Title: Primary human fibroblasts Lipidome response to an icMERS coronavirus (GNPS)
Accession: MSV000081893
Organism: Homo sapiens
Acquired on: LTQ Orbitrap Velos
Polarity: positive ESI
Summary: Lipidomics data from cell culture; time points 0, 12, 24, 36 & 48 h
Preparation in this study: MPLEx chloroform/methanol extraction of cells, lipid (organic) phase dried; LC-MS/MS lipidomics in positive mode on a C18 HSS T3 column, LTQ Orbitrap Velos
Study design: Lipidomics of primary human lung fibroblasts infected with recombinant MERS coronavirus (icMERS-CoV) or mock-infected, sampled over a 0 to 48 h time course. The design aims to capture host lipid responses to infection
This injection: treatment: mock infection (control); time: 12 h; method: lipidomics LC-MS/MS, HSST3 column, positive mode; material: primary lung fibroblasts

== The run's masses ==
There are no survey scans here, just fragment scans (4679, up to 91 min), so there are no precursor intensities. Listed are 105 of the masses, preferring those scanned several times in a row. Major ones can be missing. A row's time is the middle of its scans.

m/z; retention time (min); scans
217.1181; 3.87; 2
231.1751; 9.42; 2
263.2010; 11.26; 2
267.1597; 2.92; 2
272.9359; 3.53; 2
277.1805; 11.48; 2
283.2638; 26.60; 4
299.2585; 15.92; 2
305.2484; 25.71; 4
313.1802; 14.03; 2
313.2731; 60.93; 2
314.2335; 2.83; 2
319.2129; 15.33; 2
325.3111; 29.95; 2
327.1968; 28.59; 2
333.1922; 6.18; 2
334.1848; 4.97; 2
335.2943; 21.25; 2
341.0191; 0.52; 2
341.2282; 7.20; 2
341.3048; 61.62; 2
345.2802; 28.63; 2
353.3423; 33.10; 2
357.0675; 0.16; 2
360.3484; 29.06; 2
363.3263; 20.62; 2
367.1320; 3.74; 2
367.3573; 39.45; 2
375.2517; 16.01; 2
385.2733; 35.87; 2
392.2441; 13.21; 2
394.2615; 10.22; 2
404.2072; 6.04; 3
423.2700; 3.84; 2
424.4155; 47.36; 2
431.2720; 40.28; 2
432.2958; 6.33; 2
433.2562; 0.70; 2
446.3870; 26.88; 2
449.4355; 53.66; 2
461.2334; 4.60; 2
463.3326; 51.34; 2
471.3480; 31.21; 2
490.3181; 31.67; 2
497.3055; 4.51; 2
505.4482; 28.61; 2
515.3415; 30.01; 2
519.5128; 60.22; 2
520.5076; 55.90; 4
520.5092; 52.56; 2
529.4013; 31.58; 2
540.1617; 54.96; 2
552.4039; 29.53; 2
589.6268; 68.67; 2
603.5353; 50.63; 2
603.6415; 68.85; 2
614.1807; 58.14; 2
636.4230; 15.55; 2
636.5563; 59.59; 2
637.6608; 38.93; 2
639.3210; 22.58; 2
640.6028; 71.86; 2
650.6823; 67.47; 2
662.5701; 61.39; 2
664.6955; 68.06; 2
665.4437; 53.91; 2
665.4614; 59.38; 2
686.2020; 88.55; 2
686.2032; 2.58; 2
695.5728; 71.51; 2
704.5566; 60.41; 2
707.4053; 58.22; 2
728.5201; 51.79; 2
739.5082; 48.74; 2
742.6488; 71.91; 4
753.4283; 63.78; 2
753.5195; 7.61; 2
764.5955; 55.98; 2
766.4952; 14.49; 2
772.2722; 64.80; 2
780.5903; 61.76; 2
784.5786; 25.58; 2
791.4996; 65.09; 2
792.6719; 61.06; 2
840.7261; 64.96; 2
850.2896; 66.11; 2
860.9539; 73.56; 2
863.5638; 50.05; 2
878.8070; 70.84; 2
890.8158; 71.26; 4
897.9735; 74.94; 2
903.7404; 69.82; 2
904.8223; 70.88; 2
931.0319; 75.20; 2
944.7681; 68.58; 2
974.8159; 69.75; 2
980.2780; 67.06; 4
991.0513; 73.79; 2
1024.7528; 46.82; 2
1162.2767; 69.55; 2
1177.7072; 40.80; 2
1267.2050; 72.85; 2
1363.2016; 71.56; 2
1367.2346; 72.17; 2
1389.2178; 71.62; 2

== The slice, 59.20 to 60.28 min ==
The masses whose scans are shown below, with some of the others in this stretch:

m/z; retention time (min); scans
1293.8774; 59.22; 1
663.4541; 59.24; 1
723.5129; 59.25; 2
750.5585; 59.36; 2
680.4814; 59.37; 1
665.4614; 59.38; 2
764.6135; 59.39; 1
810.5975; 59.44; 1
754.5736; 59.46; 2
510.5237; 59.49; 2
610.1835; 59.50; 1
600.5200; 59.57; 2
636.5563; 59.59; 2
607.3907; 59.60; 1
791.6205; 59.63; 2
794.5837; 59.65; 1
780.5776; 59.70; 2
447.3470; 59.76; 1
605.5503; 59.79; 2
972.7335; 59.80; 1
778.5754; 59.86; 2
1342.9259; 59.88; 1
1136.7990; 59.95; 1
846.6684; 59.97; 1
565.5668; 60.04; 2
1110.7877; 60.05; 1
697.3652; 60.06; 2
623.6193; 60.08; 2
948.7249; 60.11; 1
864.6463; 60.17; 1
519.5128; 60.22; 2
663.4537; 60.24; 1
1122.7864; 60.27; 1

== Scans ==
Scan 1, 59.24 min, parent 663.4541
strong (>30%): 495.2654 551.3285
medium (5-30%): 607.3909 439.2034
Likely Tris(2,4-di-tert-butylphenyl)phosphate, CC(C)(C)c1ccc(OP(=O)(Oc2ccc(C(C)(C)C)cc2C(C)(C)C)Oc2ccc(C(C)(C)C)cc2C(C)(C)C)c(C(C)(C)C)c1 or a close isomer (C42H63O4P, [M+H]+). (p = 0.75). Likely class: Organic phosphoric acids and derivatives.
Candidates for C42H63O4P [M+H]+, with the chance of each: Tris(2,4-di-tert-butylphenyl)phosphate, CC(C)(C)c1ccc(OP(=O)(Oc2ccc(C(C)(C)C)cc2C(C)(C)C)Oc2ccc(C(C)(C)C)cc2C(C)(C)C)c(C(C)(C)C)c1, p=0.40; tris(3,5-ditert-butylphenyl) phosphate, CC(C)(C)c1cc(OP(=O)(Oc2cc(C(C)(C)C)cc(C(C)(C)C)c2)Oc2cc(C(C)(C)C)cc(C(C)(C)C)c2)cc(C(C)(C)C)c1, p=0.04; other, p=0.56
Peaks: 439.2034: C26H32O4P+; 495.2654: C30H40O4P+; 551.3285: C34H48O4P+; 607.3909: C38H56O4P+ (loss of C4H8)

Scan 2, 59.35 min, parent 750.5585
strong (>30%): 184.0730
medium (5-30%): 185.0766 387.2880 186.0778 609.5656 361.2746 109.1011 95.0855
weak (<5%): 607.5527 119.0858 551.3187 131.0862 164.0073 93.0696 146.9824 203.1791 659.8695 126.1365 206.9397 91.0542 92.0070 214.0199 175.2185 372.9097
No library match. Formula: undetermined. Fragments with one fitting formula: 109.1011 C8H13+, 95.0855 C7H11+.

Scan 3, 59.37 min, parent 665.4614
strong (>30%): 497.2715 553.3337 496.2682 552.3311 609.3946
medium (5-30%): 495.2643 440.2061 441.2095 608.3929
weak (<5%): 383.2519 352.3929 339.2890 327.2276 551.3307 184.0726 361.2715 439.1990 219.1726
Ion formula probably C42H64O4P+. What was isolated is the M+2 isotope of that ion.

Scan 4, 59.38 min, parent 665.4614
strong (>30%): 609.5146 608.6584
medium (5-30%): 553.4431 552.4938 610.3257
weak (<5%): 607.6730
Ion formula probably C42H64O4P+. What was isolated is the M+2 isotope of that ion.

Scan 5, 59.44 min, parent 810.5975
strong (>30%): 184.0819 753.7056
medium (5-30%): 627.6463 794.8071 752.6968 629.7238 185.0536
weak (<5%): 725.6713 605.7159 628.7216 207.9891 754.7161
Ion formula probably C46H85NO8P+. A better scan would help confirm this.

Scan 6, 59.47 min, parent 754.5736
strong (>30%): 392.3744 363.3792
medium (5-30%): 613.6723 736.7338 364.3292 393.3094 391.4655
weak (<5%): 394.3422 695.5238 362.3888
The ion is C43H81NO7P+. A better scan would help confirm this. Some main peaks are unassigned, so the spectrum may be mixed.

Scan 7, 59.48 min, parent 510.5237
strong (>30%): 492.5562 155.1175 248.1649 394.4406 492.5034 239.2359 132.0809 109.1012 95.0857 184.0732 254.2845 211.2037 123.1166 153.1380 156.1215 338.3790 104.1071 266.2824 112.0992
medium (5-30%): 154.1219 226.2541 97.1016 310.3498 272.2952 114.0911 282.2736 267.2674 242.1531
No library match. Formula: undetermined. Fragments with one fitting formula: 153.1380 C9H17N2+, 132.0809 C9H10N+, 123.1166 C9H15+, 109.1012 C8H13+, 104.1071 C5H14NO+, 97.1016 C7H13+, 95.0857 C7H11+. Often a marker: 104.1071 (choline); isomers are possible.

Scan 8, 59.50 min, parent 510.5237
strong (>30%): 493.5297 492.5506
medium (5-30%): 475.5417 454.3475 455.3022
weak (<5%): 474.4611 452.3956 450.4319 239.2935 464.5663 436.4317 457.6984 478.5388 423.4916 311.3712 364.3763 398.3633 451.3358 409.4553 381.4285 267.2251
Ion formula probably C33H68NO2+. A better scan would help confirm this.

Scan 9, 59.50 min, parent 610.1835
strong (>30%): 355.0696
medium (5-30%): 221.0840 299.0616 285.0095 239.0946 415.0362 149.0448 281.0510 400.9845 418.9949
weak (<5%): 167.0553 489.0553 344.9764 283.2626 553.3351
Likely siloxane background ion. (p = 0.95)

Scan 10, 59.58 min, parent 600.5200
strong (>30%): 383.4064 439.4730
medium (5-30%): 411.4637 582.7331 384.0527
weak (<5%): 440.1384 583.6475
The ion is C35H70NO6+. A better scan would help confirm this.

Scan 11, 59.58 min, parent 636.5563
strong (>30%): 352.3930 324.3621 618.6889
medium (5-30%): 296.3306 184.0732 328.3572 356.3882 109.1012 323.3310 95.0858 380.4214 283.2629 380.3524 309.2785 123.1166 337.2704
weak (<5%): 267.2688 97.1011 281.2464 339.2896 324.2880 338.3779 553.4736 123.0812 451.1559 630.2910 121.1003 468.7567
Ion formula probably C39H74NO5+. (p = 0.54).
Peaks: 95.0858: C7H11+; 97.1011: C7H13+; 109.1012: C8H13+; 123.1166: C9H15+; 267.2688: C18H35O+; 281.2464: C18H33O2+; 283.2629: C18H35O2+; 296.3306: C20H42N+; 309.2785: C20H37O2+; 323.3310: C22H43O+; 324.3621: C22H46N+; 328.3572: C21H46NO+; 352.3930: C24H50N+; 356.3882: C23H50NO+; 380.3524: C24H46NO2+

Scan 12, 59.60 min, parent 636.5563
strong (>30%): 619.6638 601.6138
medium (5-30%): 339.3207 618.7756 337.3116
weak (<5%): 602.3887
Ion formula probably C39H74NO5+. A better scan would help confirm this. Some main peaks are unassigned, so the spectrum may be mixed.

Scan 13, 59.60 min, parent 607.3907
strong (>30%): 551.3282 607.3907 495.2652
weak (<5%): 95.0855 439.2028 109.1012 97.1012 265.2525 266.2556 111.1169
Ion C38H56O4P+, likely [M+H]+ of C38H55O4P; structure open. (p = 0.79).
Candidates for C38H55O4P [M+H]+, with the chance of each: CC(C)(C)c1ccc(OP(=O)(Oc2ccc(C(C)(C)C)cc2C(C)(C)C)Oc2ccc(C(C)(C)C)cc2C(C)(C)C)cc1 (in silico), p=0.15; (2-tert-butylphenyl) bis(2,4-ditert-butylphenyl) phosphate, CC(C)(C)c1ccc(OP(=O)(Oc2ccccc2C(C)(C)C)Oc2ccc(C(C)(C)C)cc2C(C)(C)C)c(C(C)(C)C)c1, p=0.06; other, p=0.79
Peaks: 95.0855: C7H11+; 439.2028: C26H32O4P+; 495.2652: C30H40O4P+; 551.3282: C34H48O4P+ (loss of C4H8); 607.3907: C38H56O4P+ (precursor)

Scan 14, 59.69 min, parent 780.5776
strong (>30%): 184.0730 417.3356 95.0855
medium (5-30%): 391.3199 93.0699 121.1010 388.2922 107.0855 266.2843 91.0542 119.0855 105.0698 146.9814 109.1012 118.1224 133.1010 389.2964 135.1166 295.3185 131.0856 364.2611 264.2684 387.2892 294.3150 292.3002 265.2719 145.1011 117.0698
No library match. Formula: undetermined. Fragments with one fitting formula: 145.1011 C11H13+, 135.1166 C10H15+, 133.1010 C10H13+, 131.0856 C10H11+, 121.1010 C9H13+, 119.0855 C9H11+, 118.1224 C6H16NO+, 117.0698 C9H9+, 109.1012 C8H13+, 107.0855 C8H11+, 105.0698 C8H9+, 95.0855 C7H11+, 93.0699 C7H9+, 91.0542 C7H7+. Often a marker: 91.0542 (benzyl or tropylium); isomers are possible.

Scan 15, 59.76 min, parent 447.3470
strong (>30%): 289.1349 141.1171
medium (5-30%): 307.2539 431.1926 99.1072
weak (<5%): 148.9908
Ion formula probably C28H47O4+. A better scan would help confirm this. Some main peaks are unassigned, so the spectrum may be mixed.

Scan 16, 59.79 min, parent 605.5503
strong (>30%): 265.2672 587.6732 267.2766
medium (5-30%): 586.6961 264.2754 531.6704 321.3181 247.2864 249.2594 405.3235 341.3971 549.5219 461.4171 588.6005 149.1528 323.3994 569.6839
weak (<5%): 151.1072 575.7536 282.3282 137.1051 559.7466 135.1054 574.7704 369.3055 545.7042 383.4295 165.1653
The ion is C39H73O4+. A better scan would help confirm this.

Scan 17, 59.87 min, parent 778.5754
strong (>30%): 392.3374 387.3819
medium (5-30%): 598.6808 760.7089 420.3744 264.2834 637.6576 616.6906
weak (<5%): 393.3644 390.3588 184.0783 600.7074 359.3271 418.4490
Ion formula probably C45H81NO7P+.

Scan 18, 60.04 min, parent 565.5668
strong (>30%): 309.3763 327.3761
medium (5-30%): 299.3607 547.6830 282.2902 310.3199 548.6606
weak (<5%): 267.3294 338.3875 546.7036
The ion is C36H73N2O2+. A better scan would help confirm this. Some main peaks are unassigned, so the spectrum may be mixed.

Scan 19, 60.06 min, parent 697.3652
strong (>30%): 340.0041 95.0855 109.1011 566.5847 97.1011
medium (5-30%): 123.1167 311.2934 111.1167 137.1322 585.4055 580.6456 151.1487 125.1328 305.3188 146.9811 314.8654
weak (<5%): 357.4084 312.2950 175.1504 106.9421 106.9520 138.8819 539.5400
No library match. Formula: undetermined. Fragments with one fitting formula: 151.1487 C11H19+, 137.1322 C10H17+, 125.1328 C9H17+, 123.1167 C9H15+, 111.1167 C8H15+, 109.1011 C8H13+, 97.1011 C7H13+, 95.0855 C7H11+.

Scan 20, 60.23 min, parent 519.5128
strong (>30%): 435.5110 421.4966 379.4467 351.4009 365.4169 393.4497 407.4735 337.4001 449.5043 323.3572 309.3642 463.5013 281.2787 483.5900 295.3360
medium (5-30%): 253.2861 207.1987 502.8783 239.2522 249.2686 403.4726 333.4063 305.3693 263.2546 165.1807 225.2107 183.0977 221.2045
Ion formula probably C35H67O2+. A better scan would help confirm this. Some main peaks are unassigned, so the spectrum may be mixed.

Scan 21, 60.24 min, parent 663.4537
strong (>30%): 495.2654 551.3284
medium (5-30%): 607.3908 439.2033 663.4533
Likely Tris(2,4-di-tert-butylphenyl)phosphate, CC(C)(C)c1ccc(OP(=O)(Oc2ccc(C(C)(C)C)cc2C(C)(C)C)Oc2ccc(C(C)(C)C)cc2C(C)(C)C)c(C(C)(C)C)c1 or a close isomer (C42H63O4P, [M+H]+). (p = 0.75). Likely class: Organic phosphoric acids and derivatives.
Candidates for C42H63O4P [M+H]+, with the chance of each: Tris(2,4-di-tert-butylphenyl)phosphate, CC(C)(C)c1ccc(OP(=O)(Oc2ccc(C(C)(C)C)cc2C(C)(C)C)Oc2ccc(C(C)(C)C)cc2C(C)(C)C)c(C(C)(C)C)c1, p=0.40; tris(3,5-ditert-butylphenyl) phosphate, CC(C)(C)c1cc(OP(=O)(Oc2cc(C(C)(C)C)cc(C(C)(C)C)c2)Oc2cc(C(C)(C)C)cc(C(C)(C)C)c2)cc(C(C)(C)C)c1, p=0.04; other, p=0.56
Peaks: 439.2033: C26H32O4P+; 495.2654: C30H40O4P+; 551.3284: C34H48O4P+; 607.3908: C38H56O4P+ (loss of C4H8); 663.4533: C42H64O4P+ (precursor)

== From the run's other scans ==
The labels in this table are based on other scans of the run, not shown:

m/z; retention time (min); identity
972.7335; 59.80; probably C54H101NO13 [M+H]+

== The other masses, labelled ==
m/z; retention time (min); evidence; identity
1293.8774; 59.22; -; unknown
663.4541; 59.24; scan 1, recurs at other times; likely Tris(2,4-di-tert-butylphenyl)phosphate or an isomer, C42H63O4P [M+H]+, usually a lab contaminant (perhaps background, or a peak's tail)
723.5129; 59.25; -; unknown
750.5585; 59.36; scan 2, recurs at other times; unknown (perhaps background, or a peak's tail)
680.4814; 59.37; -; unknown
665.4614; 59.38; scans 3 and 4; perhaps an isotope peak of C42H64O4P+
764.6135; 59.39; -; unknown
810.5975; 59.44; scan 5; tentatively C46H85NO8P+
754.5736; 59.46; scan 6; probably C43H81NO7P+ (the spectrum may be mixed)
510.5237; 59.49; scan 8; tentatively C33H68NO2+
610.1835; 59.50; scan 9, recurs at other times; probably a siloxane background ion (perhaps background, or a peak's tail)
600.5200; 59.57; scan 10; probably C35H70NO6+
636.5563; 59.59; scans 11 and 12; tentatively C39H74NO5+
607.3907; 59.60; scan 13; probably C38H55O4P [M+H]+
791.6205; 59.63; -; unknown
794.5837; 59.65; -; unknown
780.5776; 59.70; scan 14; unknown
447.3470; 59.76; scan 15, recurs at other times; tentatively C28H47O4+ (the spectrum may be mixed) (perhaps background, or a peak's tail)
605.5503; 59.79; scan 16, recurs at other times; probably C39H73O4+ (perhaps background, or a peak's tail)
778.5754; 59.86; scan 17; tentatively C45H81NO7P+
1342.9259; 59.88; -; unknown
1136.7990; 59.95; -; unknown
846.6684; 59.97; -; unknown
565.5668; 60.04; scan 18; probably C36H73N2O2+ (the spectrum may be mixed)
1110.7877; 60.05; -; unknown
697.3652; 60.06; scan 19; unknown
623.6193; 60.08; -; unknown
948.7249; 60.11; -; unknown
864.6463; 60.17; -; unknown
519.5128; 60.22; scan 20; tentatively C35H67O2+ (the spectrum may be mixed)
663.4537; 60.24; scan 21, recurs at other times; likely Tris(2,4-di-tert-butylphenyl)phosphate or an isomer, C42H63O4P [M+H]+, usually a lab contaminant (perhaps background, or a peak's tail)
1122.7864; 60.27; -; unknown